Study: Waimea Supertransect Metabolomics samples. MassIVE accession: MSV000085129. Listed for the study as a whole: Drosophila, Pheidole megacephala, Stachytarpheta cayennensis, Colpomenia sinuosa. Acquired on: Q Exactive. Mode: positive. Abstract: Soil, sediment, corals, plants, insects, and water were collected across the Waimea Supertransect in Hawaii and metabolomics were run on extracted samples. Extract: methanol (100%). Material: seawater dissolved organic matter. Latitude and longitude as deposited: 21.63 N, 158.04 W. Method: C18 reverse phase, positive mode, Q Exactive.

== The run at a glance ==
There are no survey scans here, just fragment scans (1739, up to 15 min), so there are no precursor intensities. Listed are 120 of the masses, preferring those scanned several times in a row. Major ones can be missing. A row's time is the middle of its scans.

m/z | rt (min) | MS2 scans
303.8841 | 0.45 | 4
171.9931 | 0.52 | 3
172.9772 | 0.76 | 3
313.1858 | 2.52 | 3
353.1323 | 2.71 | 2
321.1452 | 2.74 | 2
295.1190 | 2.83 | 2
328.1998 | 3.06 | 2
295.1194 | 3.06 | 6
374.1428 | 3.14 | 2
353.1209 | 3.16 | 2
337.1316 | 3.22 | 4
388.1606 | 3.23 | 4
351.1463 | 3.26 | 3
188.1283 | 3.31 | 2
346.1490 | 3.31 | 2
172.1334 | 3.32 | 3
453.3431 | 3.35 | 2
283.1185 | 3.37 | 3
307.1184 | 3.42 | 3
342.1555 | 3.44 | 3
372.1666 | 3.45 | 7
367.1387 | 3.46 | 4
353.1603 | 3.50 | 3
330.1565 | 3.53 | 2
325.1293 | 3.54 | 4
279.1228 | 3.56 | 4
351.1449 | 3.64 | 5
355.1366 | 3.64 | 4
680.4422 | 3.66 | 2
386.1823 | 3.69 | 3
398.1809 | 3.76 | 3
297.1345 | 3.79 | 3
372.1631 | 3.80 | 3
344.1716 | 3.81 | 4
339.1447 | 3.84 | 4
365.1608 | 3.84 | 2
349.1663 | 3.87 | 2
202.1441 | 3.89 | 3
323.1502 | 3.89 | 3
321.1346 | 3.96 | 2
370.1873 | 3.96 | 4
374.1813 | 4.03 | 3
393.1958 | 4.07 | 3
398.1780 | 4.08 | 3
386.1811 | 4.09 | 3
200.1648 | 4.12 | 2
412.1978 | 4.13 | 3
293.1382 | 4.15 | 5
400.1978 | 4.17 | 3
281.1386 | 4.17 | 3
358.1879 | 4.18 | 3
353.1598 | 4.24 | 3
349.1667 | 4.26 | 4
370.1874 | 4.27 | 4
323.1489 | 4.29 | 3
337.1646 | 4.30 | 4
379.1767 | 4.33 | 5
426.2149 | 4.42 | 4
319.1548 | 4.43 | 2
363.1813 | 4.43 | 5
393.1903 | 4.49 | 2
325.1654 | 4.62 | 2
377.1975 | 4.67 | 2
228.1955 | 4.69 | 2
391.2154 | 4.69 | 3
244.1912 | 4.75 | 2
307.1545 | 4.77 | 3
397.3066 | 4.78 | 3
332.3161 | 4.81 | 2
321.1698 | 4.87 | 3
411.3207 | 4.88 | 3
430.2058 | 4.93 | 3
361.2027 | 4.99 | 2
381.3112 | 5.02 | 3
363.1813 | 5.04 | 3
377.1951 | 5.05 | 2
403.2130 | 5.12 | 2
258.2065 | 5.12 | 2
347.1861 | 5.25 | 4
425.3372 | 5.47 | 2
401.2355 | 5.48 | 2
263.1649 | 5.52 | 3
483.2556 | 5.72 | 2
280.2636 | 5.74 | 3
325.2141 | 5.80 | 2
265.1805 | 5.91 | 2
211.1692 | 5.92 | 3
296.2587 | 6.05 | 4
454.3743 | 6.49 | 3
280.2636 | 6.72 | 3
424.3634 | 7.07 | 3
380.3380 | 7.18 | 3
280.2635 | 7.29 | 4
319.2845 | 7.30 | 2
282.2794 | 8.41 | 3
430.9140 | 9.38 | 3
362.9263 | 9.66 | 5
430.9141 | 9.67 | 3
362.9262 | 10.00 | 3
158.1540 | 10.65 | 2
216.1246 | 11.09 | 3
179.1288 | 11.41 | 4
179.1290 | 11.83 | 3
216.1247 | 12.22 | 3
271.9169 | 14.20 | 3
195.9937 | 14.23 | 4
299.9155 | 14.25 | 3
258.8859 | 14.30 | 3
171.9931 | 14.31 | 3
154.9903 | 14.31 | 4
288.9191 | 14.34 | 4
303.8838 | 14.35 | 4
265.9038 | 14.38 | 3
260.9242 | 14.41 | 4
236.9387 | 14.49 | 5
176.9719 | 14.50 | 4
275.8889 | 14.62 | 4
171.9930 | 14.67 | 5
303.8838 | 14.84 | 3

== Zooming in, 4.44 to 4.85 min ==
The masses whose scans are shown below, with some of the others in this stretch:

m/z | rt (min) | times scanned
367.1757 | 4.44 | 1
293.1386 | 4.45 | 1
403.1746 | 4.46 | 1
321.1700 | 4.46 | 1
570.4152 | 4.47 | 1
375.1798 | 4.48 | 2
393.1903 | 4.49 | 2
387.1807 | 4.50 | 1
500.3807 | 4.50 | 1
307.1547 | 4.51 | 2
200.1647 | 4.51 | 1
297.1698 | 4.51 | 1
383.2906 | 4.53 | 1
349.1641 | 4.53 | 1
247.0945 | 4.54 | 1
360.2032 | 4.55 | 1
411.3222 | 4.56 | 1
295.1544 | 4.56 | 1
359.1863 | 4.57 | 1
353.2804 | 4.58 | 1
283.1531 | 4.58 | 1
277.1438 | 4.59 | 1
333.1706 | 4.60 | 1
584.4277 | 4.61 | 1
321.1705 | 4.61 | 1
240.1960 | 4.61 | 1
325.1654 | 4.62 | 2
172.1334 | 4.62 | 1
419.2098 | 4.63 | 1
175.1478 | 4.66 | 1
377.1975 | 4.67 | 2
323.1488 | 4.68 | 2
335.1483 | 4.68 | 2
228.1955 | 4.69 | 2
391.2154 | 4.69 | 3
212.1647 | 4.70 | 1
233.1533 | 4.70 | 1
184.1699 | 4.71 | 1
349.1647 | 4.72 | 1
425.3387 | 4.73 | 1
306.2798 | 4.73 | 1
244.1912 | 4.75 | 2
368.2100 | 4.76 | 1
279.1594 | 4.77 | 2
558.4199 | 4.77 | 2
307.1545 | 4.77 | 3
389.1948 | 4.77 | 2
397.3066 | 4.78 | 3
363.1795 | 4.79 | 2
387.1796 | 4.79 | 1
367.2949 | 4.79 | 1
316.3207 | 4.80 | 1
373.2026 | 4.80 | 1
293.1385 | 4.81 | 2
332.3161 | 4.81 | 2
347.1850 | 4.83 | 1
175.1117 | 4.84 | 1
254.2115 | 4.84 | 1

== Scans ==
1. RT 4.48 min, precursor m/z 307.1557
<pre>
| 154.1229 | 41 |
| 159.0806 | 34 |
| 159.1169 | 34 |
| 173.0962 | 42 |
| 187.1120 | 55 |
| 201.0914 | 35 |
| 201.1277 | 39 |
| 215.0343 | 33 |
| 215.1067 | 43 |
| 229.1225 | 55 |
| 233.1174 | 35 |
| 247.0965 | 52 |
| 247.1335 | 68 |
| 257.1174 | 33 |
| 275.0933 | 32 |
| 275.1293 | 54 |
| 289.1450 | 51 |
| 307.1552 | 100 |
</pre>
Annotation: Ion formula C17H23O5+; adduct and structure open.
Peak assignments: 307.1552: C17H23O5+ precursor; 289.1450: C17H21O4+; 275.1293: C16H19O4+; 257.1174: C16H17O3+; 247.1335: C15H19O3+; 247.0965: C14H15O4+; 233.1174: C14H17O3+; 229.1225: C15H17O2+; 215.1067: C14H15O2+; 201.1277: C14H17O+; 201.0914: C13H13O2+; 187.1120: C13H15O+; 173.0962: C12H13O+; 159.1169: C12H15+; 159.0806: C11H11O+

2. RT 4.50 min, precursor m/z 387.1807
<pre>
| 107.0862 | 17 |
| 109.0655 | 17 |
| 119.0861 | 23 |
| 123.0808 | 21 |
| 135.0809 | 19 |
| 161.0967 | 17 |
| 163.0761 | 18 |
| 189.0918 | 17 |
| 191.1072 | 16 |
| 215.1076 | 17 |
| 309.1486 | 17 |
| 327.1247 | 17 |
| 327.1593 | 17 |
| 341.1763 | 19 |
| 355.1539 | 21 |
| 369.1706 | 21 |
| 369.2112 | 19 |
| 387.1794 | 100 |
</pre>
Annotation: Ion formula C22H27O6+; adduct and structure open.
Peak assignments: 387.1794: C22H27O6+ precursor; 369.1706: C22H25O5+; 355.1539: C21H23O5+; 341.1763: C21H25O4+; 327.1593: C20H23O4+; 327.1247: C19H19O5+; 309.1486: C20H21O3+; 215.1076: C14H15O2+; 191.1072: C12H15O2+; 189.0918: C12H13O2+; 163.0761: C10H11O2+; 161.0967: C11H13O+; 135.0809: C9H11O+; 123.0808: C8H11O+; 119.0861: C9H11+; 109.0655: C7H9O+; 107.0862: C8H11+

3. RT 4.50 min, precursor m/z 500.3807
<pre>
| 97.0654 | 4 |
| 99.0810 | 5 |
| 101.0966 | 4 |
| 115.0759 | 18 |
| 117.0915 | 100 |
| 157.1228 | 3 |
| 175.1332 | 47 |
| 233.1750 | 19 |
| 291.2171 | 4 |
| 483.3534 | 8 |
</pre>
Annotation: Tentatively PPG (8), CC(O)COC(C)COC(C)COC(C)COC(C)COC(C)COC(C)COC(C)CO (C24H50O9, [M+NH4]+). Likely class: Organooxygen compounds.
Candidates for C24H50O9 [M+NH4]+, with the chance of each: PPG (8), CC(O)COC(C)COC(C)COC(C)COC(C)COC(C)COC(C)COC(C)CO 65%; OCCCOCCCOCCCOCCCOCCCOCCCOCCCOCCCO 5%; CC(O)COC(C)COC(C)COC(C)COCC(C)OCC(C)OCC(C)OCC(C)O 4%; something else 26%
Peak assignments: 483.3534: C24H51O9+; 233.1750: C12H25O4+; 175.1332: C9H19O3+; 117.0915: C6H13O2+; 115.0759: C6H11O2+; 101.0966: C6H13O+; 99.0810: C6H11O+

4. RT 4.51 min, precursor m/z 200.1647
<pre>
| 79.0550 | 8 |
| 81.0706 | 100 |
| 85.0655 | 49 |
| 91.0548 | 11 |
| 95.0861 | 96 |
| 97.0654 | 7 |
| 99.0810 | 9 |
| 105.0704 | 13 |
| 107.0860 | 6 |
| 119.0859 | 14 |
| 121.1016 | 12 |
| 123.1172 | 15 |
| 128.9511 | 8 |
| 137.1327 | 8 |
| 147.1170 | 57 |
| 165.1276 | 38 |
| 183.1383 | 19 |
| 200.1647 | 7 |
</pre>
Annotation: Ion formula C11H22NO2+; adduct and structure open.
Peak assignments: 200.1647: C11H22NO2+ precursor; 183.1383: C11H19O2+; 165.1276: C11H17O+; 147.1170: C11H15+; 137.1327: C10H17+; 123.1172: C9H15+; 121.1016: C9H13+; 119.0859: C9H11+; 107.0860: C8H11+; 105.0704: C8H9+; 99.0810: C6H11O+; 97.0654: C6H9O+; 95.0861: C7H11+; 91.0548: C7H7+; 85.0655: C5H9O+; 81.0706: C6H9+; 79.0550: C6H7+

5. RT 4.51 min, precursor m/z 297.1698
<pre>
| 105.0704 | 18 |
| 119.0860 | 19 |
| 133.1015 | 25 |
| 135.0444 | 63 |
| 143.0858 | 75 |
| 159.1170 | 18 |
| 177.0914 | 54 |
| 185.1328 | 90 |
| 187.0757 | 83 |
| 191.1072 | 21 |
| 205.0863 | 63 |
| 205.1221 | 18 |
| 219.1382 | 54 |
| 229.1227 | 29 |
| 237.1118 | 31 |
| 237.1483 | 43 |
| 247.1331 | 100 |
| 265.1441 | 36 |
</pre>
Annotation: Ion formula C16H25O5+; adduct and structure open.
Peak assignments: 265.1441: C15H21O4+; 247.1331: C15H19O3+; 237.1483: C14H21O3+; 237.1118: C13H17O4+; 229.1227: C15H17O2+; 219.1382: C14H19O2+; 205.1221: C13H17O2+; 191.1072: C12H15O2+; 185.1328: C14H17+; 177.0914: C11H13O2+; 159.1170: C12H15+; 143.0858: C11H11+; 135.0444: C8H7O2+; 133.1015: C10H13+; 119.0860: C9H11+; 105.0704: C8H9+

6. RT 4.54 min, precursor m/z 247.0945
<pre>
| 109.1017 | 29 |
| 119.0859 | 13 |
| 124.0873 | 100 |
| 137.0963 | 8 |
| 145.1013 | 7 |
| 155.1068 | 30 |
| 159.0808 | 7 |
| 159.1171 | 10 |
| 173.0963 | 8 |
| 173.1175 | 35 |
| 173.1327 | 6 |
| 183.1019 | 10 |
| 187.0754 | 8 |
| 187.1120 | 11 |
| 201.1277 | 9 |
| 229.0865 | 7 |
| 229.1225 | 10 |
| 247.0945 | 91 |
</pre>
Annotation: Likely formula C12H16O4 ([M+Na]+, ion C12H16NaO4+).
Peak assignments: 247.0945: C12H16NaO4+ precursor; 187.0754: C12H11O2+; 183.1019: C10H15O3+; 173.0963: C12H13O+; 159.0808: C11H11O+; 155.1068: C9H15O2+; 145.1013: C11H13+; 137.0963: C9H13O+; 119.0859: C9H11+; 109.1017: C8H13+

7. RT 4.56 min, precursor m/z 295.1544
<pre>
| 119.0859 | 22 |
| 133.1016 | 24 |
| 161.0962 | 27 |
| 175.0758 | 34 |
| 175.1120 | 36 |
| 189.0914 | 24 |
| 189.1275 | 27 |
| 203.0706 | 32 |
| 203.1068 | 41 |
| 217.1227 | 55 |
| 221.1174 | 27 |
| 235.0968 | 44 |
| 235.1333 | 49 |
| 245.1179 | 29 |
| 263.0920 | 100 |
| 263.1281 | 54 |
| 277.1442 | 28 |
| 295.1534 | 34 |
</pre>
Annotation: Likely formula C16H22O5 ([M+H]+, ion C16H23O5+).
Peak assignments: 295.1534: C16H23O5+ precursor; 277.1442: C16H21O4+; 263.1281: C15H19O4+; 245.1179: C15H17O3+; 235.1333: C14H19O3+; 235.0968: C13H15O4+; 221.1174: C13H17O3+; 217.1227: C14H17O2+; 203.1068: C13H15O2+; 189.1275: C13H17O+; 189.0914: C12H13O2+; 175.1120: C12H15O+; 175.0758: C11H11O2+; 161.0962: C11H13O+; 133.1016: C10H13+; 119.0859: C9H11+

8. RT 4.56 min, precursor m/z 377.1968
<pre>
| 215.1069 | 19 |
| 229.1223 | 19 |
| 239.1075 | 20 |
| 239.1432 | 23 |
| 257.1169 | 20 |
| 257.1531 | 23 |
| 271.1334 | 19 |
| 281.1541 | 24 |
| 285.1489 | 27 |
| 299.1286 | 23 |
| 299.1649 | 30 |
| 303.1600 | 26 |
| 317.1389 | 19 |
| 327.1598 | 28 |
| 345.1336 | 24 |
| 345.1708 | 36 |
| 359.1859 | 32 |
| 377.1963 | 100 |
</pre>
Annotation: Ion formula probably C21H29O6+.
Peak assignments: 377.1963: C21H29O6+ precursor; 359.1859: C21H27O5+; 345.1708: C20H25O5+; 327.1598: C20H23O4+; 317.1389: C18H21O5+; 303.1600: C18H23O4+; 299.1649: C19H23O3+; 299.1286: C18H19O4+; 285.1489: C18H21O3+; 281.1541: C19H21O2+; 271.1334: C17H19O3+; 257.1531: C17H21O2+; 257.1169: C16H17O3+; 239.1432: C17H19O+; 229.1223: C15H17O2+; 215.1069: C14H15O2+

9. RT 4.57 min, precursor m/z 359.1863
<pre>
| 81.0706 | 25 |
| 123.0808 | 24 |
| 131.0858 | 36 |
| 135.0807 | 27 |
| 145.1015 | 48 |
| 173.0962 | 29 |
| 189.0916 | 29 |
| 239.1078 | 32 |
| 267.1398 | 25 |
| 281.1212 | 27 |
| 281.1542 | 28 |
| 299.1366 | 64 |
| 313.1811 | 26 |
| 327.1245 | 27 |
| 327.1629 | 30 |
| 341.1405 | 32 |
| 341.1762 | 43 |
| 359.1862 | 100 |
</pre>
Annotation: Ion formula C21H27O5+; adduct and structure open.
Peak assignments: 359.1862: C21H27O5+ precursor; 341.1762: C21H25O4+; 313.1811: C20H25O3+; 281.1542: C19H21O2+; 267.1398: C18H19O2+; 239.1078: C16H15O2+; 189.0916: C12H13O2+; 173.0962: C12H13O+; 145.1015: C11H13+; 135.0807: C9H11O+; 131.0858: C10H11+; 123.0808: C8H11O+; 81.0706: C6H9+

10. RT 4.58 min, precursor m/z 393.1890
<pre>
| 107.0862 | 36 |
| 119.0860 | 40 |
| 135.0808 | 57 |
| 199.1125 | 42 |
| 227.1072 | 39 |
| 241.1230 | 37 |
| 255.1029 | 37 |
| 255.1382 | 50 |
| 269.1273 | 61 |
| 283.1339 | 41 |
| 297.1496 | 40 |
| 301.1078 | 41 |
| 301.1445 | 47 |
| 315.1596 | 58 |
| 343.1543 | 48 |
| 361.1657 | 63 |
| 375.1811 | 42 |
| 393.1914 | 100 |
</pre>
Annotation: Likely formula C21H28O7 ([M+H]+, ion C21H29O7+).
Peak assignments: 393.1914: C21H29O7+ precursor; 375.1811: C21H27O6+; 361.1657: C20H25O6+; 343.1543: C20H23O5+; 315.1596: C19H23O4+; 301.1445: C18H21O4+; 297.1496: C19H21O3+; 283.1339: C18H19O3+; 255.1382: C17H19O2+; 241.1230: C16H17O2+; 227.1072: C15H15O2+; 199.1125: C14H15O+; 135.0808: C9H11O+; 119.0860: C9H11+; 107.0862: C8H11+

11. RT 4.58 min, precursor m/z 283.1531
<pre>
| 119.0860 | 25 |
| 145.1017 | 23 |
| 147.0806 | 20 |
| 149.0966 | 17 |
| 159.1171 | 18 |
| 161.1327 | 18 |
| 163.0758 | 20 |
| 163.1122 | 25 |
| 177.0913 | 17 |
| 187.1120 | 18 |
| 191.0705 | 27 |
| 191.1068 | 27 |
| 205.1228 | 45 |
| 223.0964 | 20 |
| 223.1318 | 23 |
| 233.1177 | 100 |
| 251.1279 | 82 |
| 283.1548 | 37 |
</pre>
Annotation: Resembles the [M+H]+ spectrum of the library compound (COC(=O)C1=CC(O)C23OOC1CC2(C)CCC3C(C)C, m/z 297.1697); the precursor differs by -CH2. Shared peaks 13, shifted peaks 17. Ion C15H23O5+, neutral C15H22O5. Treat the relationship as a lead only.
Peak assignments: 283.1548: C15H23O5+ precursor; 251.1279: C14H19O4+; 233.1177: C14H17O3+; 205.1228: C13H17O2+; 191.1068: C12H15O2+; 187.1120: C13H15O+; 163.1122: C11H15O+; 163.0758: C10H11O2+; 161.1327: C12H17+; 159.1171: C12H15+; 147.0806: C10H11O+; 145.1017: C11H13+; 119.0860: C9H11+

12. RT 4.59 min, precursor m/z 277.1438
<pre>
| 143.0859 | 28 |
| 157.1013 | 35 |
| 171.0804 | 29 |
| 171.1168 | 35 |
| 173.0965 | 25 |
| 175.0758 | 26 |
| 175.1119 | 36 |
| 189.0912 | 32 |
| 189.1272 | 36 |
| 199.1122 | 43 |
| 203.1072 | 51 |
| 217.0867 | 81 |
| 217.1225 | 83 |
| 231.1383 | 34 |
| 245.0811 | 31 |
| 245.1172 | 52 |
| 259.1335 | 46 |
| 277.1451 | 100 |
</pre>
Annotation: Appears at about the same time as scan 7, and the two masses fit one molecule, C16H22O5, as [M+H]+ there and [M+H-H2O]+ here. The ion is then C16H21O4+.
Peak assignments: 277.1451: C16H21O4+ precursor; 259.1335: C16H19O3+; 245.1172: C15H17O3+; 231.1383: C15H19O2+; 217.1225: C14H17O2+; 217.0867: C13H13O3+; 203.1072: C13H15O2+; 199.1122: C14H15O+; 189.1272: C13H17O+; 189.0912: C12H13O2+; 175.1119: C12H15O+; 175.0758: C11H11O2+; 173.0965: C12H13O+; 171.1168: C13H15+; 171.0804: C12H11O+; 157.1013: C12H13+; 143.0859: C11H11+

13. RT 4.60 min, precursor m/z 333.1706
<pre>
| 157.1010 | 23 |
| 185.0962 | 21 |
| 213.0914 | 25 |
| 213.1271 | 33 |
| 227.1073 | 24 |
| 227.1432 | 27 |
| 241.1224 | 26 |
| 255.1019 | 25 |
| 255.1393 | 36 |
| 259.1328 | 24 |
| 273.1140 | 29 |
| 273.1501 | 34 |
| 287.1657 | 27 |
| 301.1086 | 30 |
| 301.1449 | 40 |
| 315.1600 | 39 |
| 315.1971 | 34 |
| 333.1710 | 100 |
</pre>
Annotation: Ion formula C19H25O5+; adduct and structure open.
Peak assignments: 333.1710: C19H25O5+ precursor; 315.1600: C19H23O4+; 301.1449: C18H21O4+; 287.1657: C18H23O3+; 273.1501: C17H21O3+; 273.1140: C16H17O4+; 259.1328: C16H19O3+; 255.1393: C17H19O2+; 255.1019: C16H15O3+; 241.1224: C16H17O2+; 227.1432: C16H19O+; 227.1073: C15H15O2+; 213.1271: C15H17O+; 213.0914: C14H13O2+; 185.0962: C13H13O+; 157.1010: C12H13+

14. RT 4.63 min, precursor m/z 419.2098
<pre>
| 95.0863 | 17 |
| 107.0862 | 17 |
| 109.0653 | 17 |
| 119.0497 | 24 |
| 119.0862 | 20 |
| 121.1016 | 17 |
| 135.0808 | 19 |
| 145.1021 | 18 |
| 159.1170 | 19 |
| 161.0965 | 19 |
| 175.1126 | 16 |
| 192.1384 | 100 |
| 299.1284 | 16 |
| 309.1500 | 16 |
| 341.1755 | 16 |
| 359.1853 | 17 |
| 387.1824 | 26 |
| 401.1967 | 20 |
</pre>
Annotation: Small ions: 159.1170 C12H15+, 145.1021 C11H13+, 121.1016 C9H13+, 119.0862 C9H11+, 107.0862 C8H11+, 95.0863 C7H11+. Ranked ion formulas (unconfirmed): C24H27N4O3+, score 0.09.

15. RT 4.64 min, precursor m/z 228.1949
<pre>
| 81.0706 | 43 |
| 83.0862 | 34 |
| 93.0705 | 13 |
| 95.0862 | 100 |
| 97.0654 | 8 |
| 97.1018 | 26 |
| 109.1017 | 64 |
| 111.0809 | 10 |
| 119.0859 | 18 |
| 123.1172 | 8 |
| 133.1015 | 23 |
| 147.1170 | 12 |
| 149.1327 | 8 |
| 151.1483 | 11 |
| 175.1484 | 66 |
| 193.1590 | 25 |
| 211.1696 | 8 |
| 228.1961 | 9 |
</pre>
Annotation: Ion formula C13H26NO2+; adduct and structure open. Likely class: Fatty Acyls.
Peak assignments: 228.1961: C13H26NO2+ precursor; 211.1696: C13H23O2+; 193.1590: C13H21O+; 175.1484: C13H19+; 151.1483: C11H19+; 149.1327: C11H17+; 147.1170: C11H15+; 133.1015: C10H13+; 123.1172: C9H15+; 119.0859: C9H11+; 111.0809: C7H11O+; 109.1017: C8H13+; 97.1018: C7H13+; 97.0654: C6H9O+; 95.0862: C7H11+; 93.0705: C7H9+; 83.0862: C6H11+; 81.0706: C6H9+

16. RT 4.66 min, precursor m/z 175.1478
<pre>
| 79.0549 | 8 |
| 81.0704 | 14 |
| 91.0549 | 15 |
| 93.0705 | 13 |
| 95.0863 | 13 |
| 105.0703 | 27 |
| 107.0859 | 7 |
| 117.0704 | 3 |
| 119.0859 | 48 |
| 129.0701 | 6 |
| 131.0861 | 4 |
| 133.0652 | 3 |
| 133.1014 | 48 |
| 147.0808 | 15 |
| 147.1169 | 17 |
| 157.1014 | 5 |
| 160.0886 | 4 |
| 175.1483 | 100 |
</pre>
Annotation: Ion formula C13H19+; adduct and structure open. May be an in-source fragment.
Peak assignments: 175.1483: C13H19+ precursor; 147.1169: C11H15+; 133.1014: C10H13+; 131.0861: C10H11+; 119.0859: C9H11+; 117.0704: C9H9+; 107.0859: C8H11+; 105.0703: C8H9+; 95.0863: C7H11+; 93.0705: C7H9+; 91.0549: C7H7+; 81.0704: C6H9+; 79.0549: C6H7+

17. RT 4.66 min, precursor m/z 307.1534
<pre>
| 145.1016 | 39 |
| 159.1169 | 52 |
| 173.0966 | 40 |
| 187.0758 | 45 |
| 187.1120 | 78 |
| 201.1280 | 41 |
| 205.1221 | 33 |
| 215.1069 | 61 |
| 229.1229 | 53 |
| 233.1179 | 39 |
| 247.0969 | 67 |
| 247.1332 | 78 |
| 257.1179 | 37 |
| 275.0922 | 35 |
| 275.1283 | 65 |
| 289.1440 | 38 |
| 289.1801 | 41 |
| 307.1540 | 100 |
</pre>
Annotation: Ion formula C17H23O5+; adduct and structure open.
Peak assignments: 307.1540: C17H23O5+ precursor; 289.1440: C17H21O4+; 275.1283: C16H19O4+; 257.1179: C16H17O3+; 247.1332: C15H19O3+; 247.0969: C14H15O4+; 233.1179: C14H17O3+; 229.1229: C15H17O2+; 215.1069: C14H15O2+; 205.1221: C13H17O2+; 201.1280: C14H17O+; 187.1120: C13H15O+; 187.0758: C12H11O2+; 173.0966: C12H13O+; 159.1169: C12H15+; 145.1016: C11H13+

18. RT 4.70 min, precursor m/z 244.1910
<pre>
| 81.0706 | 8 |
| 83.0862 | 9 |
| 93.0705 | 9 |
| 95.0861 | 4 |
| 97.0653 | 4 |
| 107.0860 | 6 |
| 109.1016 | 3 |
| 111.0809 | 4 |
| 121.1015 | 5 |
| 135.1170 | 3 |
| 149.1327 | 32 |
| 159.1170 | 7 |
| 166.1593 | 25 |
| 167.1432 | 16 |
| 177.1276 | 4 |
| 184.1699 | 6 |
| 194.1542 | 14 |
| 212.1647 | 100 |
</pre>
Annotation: Likely formula C13H25NO3 ([M+H]+, ion C13H26NO3+). Likely class: Fatty Acyls.
Peak assignments: 212.1647: C12H22NO2+; 194.1542: C12H20NO+; 184.1699: C11H22NO+; 177.1276: C12H17O+; 167.1432: C11H19O+; 166.1593: C11H20N+; 159.1170: C12H15+; 149.1327: C11H17+; 121.1015: C9H13+; 111.0809: C7H11O+; 107.0860: C8H11+; 97.0653: C6H9O+; 95.0861: C7H11+; 93.0705: C7H9+; 83.0862: C6H11+; 81.0706: C6H9+

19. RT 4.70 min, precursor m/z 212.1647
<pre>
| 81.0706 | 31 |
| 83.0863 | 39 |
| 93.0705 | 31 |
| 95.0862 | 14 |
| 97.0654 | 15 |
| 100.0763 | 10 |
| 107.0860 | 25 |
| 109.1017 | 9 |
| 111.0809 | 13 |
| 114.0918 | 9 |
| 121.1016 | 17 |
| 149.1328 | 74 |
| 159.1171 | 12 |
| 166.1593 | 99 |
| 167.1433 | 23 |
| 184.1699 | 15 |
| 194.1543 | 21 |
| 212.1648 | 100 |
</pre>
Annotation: Ion formula C12H22NO2+; adduct and structure open.
Peak assignments: 212.1648: C12H22NO2+ precursor; 194.1543: C12H20NO+; 184.1699: C11H22NO+; 167.1433: C11H19O+; 166.1593: C11H20N+; 159.1171: C12H15+; 149.1328: C11H17+; 121.1016: C9H13+; 114.0918: C6H12NO+; 111.0809: C7H11O+; 109.1017: C8H13+; 107.0860: C8H11+; 100.0763: C5H10NO+; 97.0654: C6H9O+; 95.0862: C7H11+; 93.0705: C7H9+; 83.0863: C6H11+; 81.0706: C6H9+

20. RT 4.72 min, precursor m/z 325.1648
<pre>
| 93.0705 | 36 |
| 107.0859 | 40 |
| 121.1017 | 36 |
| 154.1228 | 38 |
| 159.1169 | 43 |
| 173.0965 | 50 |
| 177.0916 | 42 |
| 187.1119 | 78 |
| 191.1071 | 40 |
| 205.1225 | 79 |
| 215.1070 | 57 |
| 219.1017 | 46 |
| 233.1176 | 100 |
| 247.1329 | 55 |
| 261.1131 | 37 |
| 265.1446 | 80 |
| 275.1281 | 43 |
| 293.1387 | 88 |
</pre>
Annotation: Likely formula C17H24O6 ([M+H]+, ion C17H25O6+).
Peak assignments: 293.1387: C16H21O5+; 275.1281: C16H19O4+; 265.1446: C15H21O4+; 261.1131: C15H17O4+; 247.1329: C15H19O3+; 233.1176: C14H17O3+; 219.1017: C13H15O3+; 215.1070: C14H15O2+; 205.1225: C13H17O2+; 191.1071: C12H15O2+; 187.1119: C13H15O+; 177.0916: C11H13O2+; 173.0965: C12H13O+; 159.1169: C12H15+; 121.1017: C9H13+; 107.0859: C8H11+; 93.0705: C7H9+

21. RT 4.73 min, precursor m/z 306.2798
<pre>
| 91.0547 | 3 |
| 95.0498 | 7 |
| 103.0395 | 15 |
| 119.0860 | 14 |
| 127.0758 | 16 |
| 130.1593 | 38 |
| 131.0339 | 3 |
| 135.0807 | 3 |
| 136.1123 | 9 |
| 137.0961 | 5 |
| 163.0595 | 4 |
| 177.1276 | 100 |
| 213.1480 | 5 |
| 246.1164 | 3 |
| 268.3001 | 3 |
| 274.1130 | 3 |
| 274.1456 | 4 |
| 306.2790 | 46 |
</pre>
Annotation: Likely formula C20H35NO ([M+H]+, ion C20H36NO+). Likely class: Benzene and substituted derivatives.
Candidates for C20H35NO [M+H]+, with the chance of each: 2-tert-butyl-6-[(dibutylamino)methyl]-4-methylphenol, CCCCN(CCCC)Cc1cc(C)cc(C(C)(C)C)c1O 34%; 2-tert-butyl-4-[(dibutylamino)methyl]-6-methylphenol, CCCCN(CCCC)Cc1cc(C)c(O)c(C(C)(C)C)c1 4%; something else 62%
Peak assignments: 306.2790: C20H36NO+ precursor; 177.1276: C12H17O+; 137.0961: C9H13O+; 136.1123: C9H14N+; 130.1593: C8H20N+; 119.0860: C9H11+; 95.0498: C6H7O+

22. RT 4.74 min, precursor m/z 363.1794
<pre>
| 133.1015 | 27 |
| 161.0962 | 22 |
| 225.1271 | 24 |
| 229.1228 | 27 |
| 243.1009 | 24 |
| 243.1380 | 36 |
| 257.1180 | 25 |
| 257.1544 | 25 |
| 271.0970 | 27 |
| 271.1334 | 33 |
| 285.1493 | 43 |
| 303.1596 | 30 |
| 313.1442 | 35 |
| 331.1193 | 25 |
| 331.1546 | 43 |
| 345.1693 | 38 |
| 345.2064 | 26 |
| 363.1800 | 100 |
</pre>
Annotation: Likely formula C20H26O6 ([M+H]+, ion C20H27O6+).
Peak assignments: 363.1800: C20H27O6+ precursor; 345.1693: C20H25O5+; 331.1546: C19H23O5+; 313.1442: C19H21O4+; 303.1596: C18H23O4+; 285.1493: C18H21O3+; 271.1334: C17H19O3+; 257.1544: C17H21O2+; 257.1180: C16H17O3+; 243.1380: C16H19O2+; 229.1228: C15H17O2+; 225.1271: C16H17O+; 161.0962: C11H13O+; 133.1015: C10H13+

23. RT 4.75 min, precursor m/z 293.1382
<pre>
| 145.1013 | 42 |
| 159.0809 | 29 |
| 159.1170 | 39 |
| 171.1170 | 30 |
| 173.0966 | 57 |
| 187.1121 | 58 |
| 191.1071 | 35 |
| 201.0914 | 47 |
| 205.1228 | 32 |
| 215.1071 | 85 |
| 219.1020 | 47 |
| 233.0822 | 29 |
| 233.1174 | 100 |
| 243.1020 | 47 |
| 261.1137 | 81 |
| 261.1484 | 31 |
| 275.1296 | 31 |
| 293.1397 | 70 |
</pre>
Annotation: Ion formula C16H21O5+; adduct and structure open.
Peak assignments: 293.1397: C16H21O5+ precursor; 275.1296: C16H19O4+; 261.1137: C15H17O4+; 243.1020: C15H15O3+; 233.1174: C14H17O3+; 233.0822: C13H13O4+; 219.1020: C13H15O3+; 215.1071: C14H15O2+; 205.1228: C13H17O2+; 201.0914: C13H13O2+; 191.1071: C12H15O2+; 187.1121: C13H15O+; 173.0966: C12H13O+; 171.1170: C13H15+; 159.1170: C12H15+; 159.0809: C11H11O+; 145.1013: C11H13+

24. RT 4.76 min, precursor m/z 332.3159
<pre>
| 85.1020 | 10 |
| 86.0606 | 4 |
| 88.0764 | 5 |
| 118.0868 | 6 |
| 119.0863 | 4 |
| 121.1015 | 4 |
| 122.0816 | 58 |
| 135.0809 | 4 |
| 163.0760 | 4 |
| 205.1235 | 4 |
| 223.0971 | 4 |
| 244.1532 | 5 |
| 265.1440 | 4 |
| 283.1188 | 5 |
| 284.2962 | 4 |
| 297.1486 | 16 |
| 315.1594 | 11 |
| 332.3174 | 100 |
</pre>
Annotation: Ion formula probably C19H42NO3+. This scan alone may not settle the call.
Peak assignments: 332.3174: C19H42NO3+ precursor; 284.2962: C18H38NO+; 122.0816: C4H12NO3+; 121.1015: C9H13+; 119.0863: C9H11+; 118.0868: C5H12NO2+; 88.0764: C4H10NO+; 86.0606: C4H8NO+; 85.1020: C6H13+

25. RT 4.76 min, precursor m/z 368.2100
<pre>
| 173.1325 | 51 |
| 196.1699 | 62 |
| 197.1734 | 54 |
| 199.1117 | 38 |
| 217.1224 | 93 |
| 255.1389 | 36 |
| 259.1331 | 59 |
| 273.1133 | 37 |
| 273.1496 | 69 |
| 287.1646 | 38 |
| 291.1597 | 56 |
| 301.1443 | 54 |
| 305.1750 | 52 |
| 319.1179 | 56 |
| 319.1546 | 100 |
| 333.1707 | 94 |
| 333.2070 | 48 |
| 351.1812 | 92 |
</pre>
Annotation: Ion formula C19H30NO6+; adduct and structure open.
Peak assignments: 351.1812: C19H27O6+; 333.1707: C19H25O5+; 319.1546: C18H23O5+; 305.1750: C18H25O4+; 301.1443: C18H21O4+; 291.1597: C17H23O4+; 287.1646: C18H23O3+; 273.1496: C17H21O3+; 273.1133: C16H17O4+; 259.1331: C16H19O3+; 255.1389: C17H19O2+; 217.1224: C14H17O2+; 199.1117: C14H15O+; 196.1699: C12H22NO+; 173.1325: C13H17+

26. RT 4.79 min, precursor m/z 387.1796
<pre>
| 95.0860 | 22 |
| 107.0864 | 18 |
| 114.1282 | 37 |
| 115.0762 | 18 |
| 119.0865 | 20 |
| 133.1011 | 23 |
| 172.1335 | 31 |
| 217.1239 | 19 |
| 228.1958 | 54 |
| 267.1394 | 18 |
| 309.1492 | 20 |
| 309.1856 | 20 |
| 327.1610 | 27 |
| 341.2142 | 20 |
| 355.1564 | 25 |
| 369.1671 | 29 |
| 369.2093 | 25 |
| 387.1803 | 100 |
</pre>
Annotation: Likely formula C20H28O6 ([M+Na]+, ion C20H28NaO6+). This scan alone may not settle the call.
Peak assignments: 387.1803: C20H28NaO6+ precursor; 369.1671: C20H26NaO5+; 327.1610: C20H23O4+; 309.1856: C19H26NaO2+; 267.1394: C18H19O2+; 217.1239: C14H17O2+; 133.1011: C10H13+; 119.0865: C9H11+; 115.0762: C6H11O2+; 107.0864: C8H11+; 95.0860: C7H11+

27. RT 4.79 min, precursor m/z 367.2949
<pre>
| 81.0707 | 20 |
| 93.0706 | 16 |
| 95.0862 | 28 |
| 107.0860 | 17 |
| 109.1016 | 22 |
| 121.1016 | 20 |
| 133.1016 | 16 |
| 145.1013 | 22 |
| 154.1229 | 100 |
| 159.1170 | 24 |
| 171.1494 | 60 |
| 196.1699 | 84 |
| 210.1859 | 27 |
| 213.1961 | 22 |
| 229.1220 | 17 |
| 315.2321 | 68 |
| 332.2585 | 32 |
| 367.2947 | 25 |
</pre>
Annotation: Losses from the precursor: H2O + NH3 to 332.2585. Ranked ion formulas (unconfirmed): C21H39N2O3+, score 0.90. If right, neutral C21H38N2O3, [M+H]+. Under C21H39N2O3+: fragment formulas: 332.2585 C21H34NO2+, 213.1961 C12H25N2O+, 210.1859 C13H24NO+, 196.1699 C12H22NO+, 171.1494 C9H19N2O+, 159.1170 C12H15+, 154.1229 C9H16NO+, 145.1013 C11H13+, 133.1016 C10H13+, 121.1016 C9H13+, 109.1016 C8H13+, 107.0860 C8H11+, 95.0862 C7H11+, 93.0706 C7H9+, 81.0707 C6H9+.

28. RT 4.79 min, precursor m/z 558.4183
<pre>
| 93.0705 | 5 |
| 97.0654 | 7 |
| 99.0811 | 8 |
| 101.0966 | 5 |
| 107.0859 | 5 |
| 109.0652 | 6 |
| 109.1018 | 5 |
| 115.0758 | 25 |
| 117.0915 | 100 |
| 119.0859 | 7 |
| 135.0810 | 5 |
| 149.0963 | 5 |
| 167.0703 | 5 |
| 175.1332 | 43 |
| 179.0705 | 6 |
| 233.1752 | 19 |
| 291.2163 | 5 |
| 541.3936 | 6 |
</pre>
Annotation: Tentatively PPG (9), CC(O)COC(C)COC(C)COC(C)COC(C)COC(C)COC(C)COC(C)COC(C)CO (C27H56O10, [M+NH4]+). Likely class: Organooxygen compounds.
Candidates for C27H56O10 [M+NH4]+, with the chance of each: PPG (9), CC(O)COC(C)COC(C)COC(C)COC(C)COC(C)COC(C)COC(C)COC(C)CO 53%; something else 47%
Peak assignments: 541.3936: C27H57O10+; 291.2163: C15H31O5+; 233.1752: C12H25O4+; 179.0705: C10H11O3+; 175.1332: C9H19O3+; 167.0703: C9H11O3+; 149.0963: C10H13O+; 135.0810: C9H11O+; 119.0859: C9H11+; 117.0915: C6H13O2+; 115.0758: C6H11O2+; 109.1018: C8H13+; 109.0652: C7H9O+; 107.0859: C8H11+; 101.0966: C6H13O+; 99.0811: C6H11O+; 97.0654: C6H9O+; 93.0705: C7H9+

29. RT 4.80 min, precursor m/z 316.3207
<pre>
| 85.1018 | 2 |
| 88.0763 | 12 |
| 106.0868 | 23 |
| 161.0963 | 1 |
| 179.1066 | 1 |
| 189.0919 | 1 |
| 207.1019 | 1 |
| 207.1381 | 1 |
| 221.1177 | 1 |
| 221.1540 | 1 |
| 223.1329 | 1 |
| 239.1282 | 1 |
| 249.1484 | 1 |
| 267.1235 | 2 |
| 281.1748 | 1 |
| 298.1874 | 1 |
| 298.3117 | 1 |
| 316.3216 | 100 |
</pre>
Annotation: Ion formula C19H42NO2+; adduct and structure open.
Peak assignments: 316.3216: C19H42NO2+ precursor; 298.3117: C19H40NO+; 85.1018: C6H13+

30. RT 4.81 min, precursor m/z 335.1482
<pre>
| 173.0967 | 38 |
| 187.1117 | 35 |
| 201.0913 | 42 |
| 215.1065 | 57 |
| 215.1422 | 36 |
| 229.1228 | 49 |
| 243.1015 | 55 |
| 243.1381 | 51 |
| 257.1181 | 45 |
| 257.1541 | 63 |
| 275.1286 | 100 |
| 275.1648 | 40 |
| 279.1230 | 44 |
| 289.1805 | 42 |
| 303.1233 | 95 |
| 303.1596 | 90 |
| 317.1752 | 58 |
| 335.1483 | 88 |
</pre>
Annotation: Likely metal adduct ion.

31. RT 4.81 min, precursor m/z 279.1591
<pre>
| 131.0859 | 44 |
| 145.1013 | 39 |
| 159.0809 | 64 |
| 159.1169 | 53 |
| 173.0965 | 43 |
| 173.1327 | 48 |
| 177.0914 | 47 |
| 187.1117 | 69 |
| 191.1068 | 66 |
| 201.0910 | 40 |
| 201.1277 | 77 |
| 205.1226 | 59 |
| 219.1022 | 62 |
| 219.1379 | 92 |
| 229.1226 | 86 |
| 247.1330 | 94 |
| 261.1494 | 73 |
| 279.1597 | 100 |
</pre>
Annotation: Ion formula C16H23O4+; adduct and structure open.
Peak assignments: 279.1597: C16H23O4+ precursor; 261.1494: C16H21O3+; 247.1330: C15H19O3+; 229.1226: C15H17O2+; 219.1379: C14H19O2+; 219.1022: C13H15O3+; 205.1226: C13H17O2+; 201.1277: C14H17O+; 201.0910: C13H13O2+; 191.1068: C12H15O2+; 187.1117: C13H15O+; 177.0914: C11H13O2+; 173.1327: C13H17+; 173.0965: C12H13O+; 159.1169: C12H15+; 159.0809: C11H11O+; 145.1013: C11H13+; 131.0859: C10H11+

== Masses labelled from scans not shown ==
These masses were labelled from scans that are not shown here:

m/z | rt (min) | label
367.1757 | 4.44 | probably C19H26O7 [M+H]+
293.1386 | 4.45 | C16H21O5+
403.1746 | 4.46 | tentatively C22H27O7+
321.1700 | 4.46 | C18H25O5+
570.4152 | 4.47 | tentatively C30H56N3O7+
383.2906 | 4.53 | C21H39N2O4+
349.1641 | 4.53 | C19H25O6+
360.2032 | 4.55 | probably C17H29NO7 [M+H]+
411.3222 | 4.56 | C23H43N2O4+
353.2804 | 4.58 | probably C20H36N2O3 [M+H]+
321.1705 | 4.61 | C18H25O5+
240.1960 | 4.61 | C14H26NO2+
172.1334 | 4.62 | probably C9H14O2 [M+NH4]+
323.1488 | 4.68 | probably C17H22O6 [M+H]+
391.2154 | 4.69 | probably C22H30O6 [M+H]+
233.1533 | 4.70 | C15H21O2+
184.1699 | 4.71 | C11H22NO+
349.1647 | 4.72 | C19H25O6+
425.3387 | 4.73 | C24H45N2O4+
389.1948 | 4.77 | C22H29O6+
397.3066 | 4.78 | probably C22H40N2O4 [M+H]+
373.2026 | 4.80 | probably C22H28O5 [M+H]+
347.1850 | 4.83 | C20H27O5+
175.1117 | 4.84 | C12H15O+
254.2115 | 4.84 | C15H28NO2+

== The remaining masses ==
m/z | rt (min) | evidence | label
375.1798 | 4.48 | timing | probably [M+H-H2O]+ of the molecule that gives 393.1903 (C21H28O7)
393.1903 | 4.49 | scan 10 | probably C21H28O7 [M+H]+
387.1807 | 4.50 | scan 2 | C22H27O6+
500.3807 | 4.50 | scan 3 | tentatively PPG (8), C24H50O9 [M+NH4]+, usually a lab contaminant
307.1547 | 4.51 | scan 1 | C17H23O5+
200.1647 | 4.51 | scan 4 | C11H22NO2+
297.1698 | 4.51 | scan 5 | C16H25O5+
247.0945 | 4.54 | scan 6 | probably C12H16O4 [M+Na]+
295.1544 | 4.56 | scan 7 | probably C16H22O5 [M+H]+
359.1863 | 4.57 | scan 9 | C21H27O5+
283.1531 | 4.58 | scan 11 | probably C15H22O5 [M+H]+
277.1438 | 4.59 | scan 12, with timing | probably [M+H-H2O]+ of the molecule that gives 295.1544 (C16H22O5)
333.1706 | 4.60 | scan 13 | C19H25O5+
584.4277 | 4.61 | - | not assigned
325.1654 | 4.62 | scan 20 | probably C17H24O6 [M+H]+
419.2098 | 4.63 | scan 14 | not assigned
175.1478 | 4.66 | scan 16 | C13H19+
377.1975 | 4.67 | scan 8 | tentatively C21H29O6+
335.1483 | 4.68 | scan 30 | probably a metal adduct ion
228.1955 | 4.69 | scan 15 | C13H26NO2+
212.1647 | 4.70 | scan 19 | C12H22NO2+
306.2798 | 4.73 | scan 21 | probably C20H35NO [M+H]+
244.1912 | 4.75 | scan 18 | probably C13H25NO3 [M+H]+
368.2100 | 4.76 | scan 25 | C19H30NO6+
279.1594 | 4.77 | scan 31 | C16H23O4+
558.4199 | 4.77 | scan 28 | tentatively PPG (9), C27H56O10 [M+NH4]+, usually a lab contaminant
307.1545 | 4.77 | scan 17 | C17H23O5+
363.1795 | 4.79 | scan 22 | probably C20H26O6 [M+H]+
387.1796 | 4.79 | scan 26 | probably C20H28O6 [M+Na]+
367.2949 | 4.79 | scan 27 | not assigned
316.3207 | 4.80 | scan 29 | C19H42NO2+
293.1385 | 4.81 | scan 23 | C16H21O5+
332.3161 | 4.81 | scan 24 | tentatively C19H42NO3+

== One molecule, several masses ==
- At 4.49 min, 2 masses probably come from one molecule, C21H28O7: 393.1903 [M+H]+ and 375.1798 [M+H-H2O]+.
- At 4.56 min, 2 masses probably come from one molecule, C16H22O5: 295.1544 [M+H]+ and 277.1438 [M+H-H2O]+.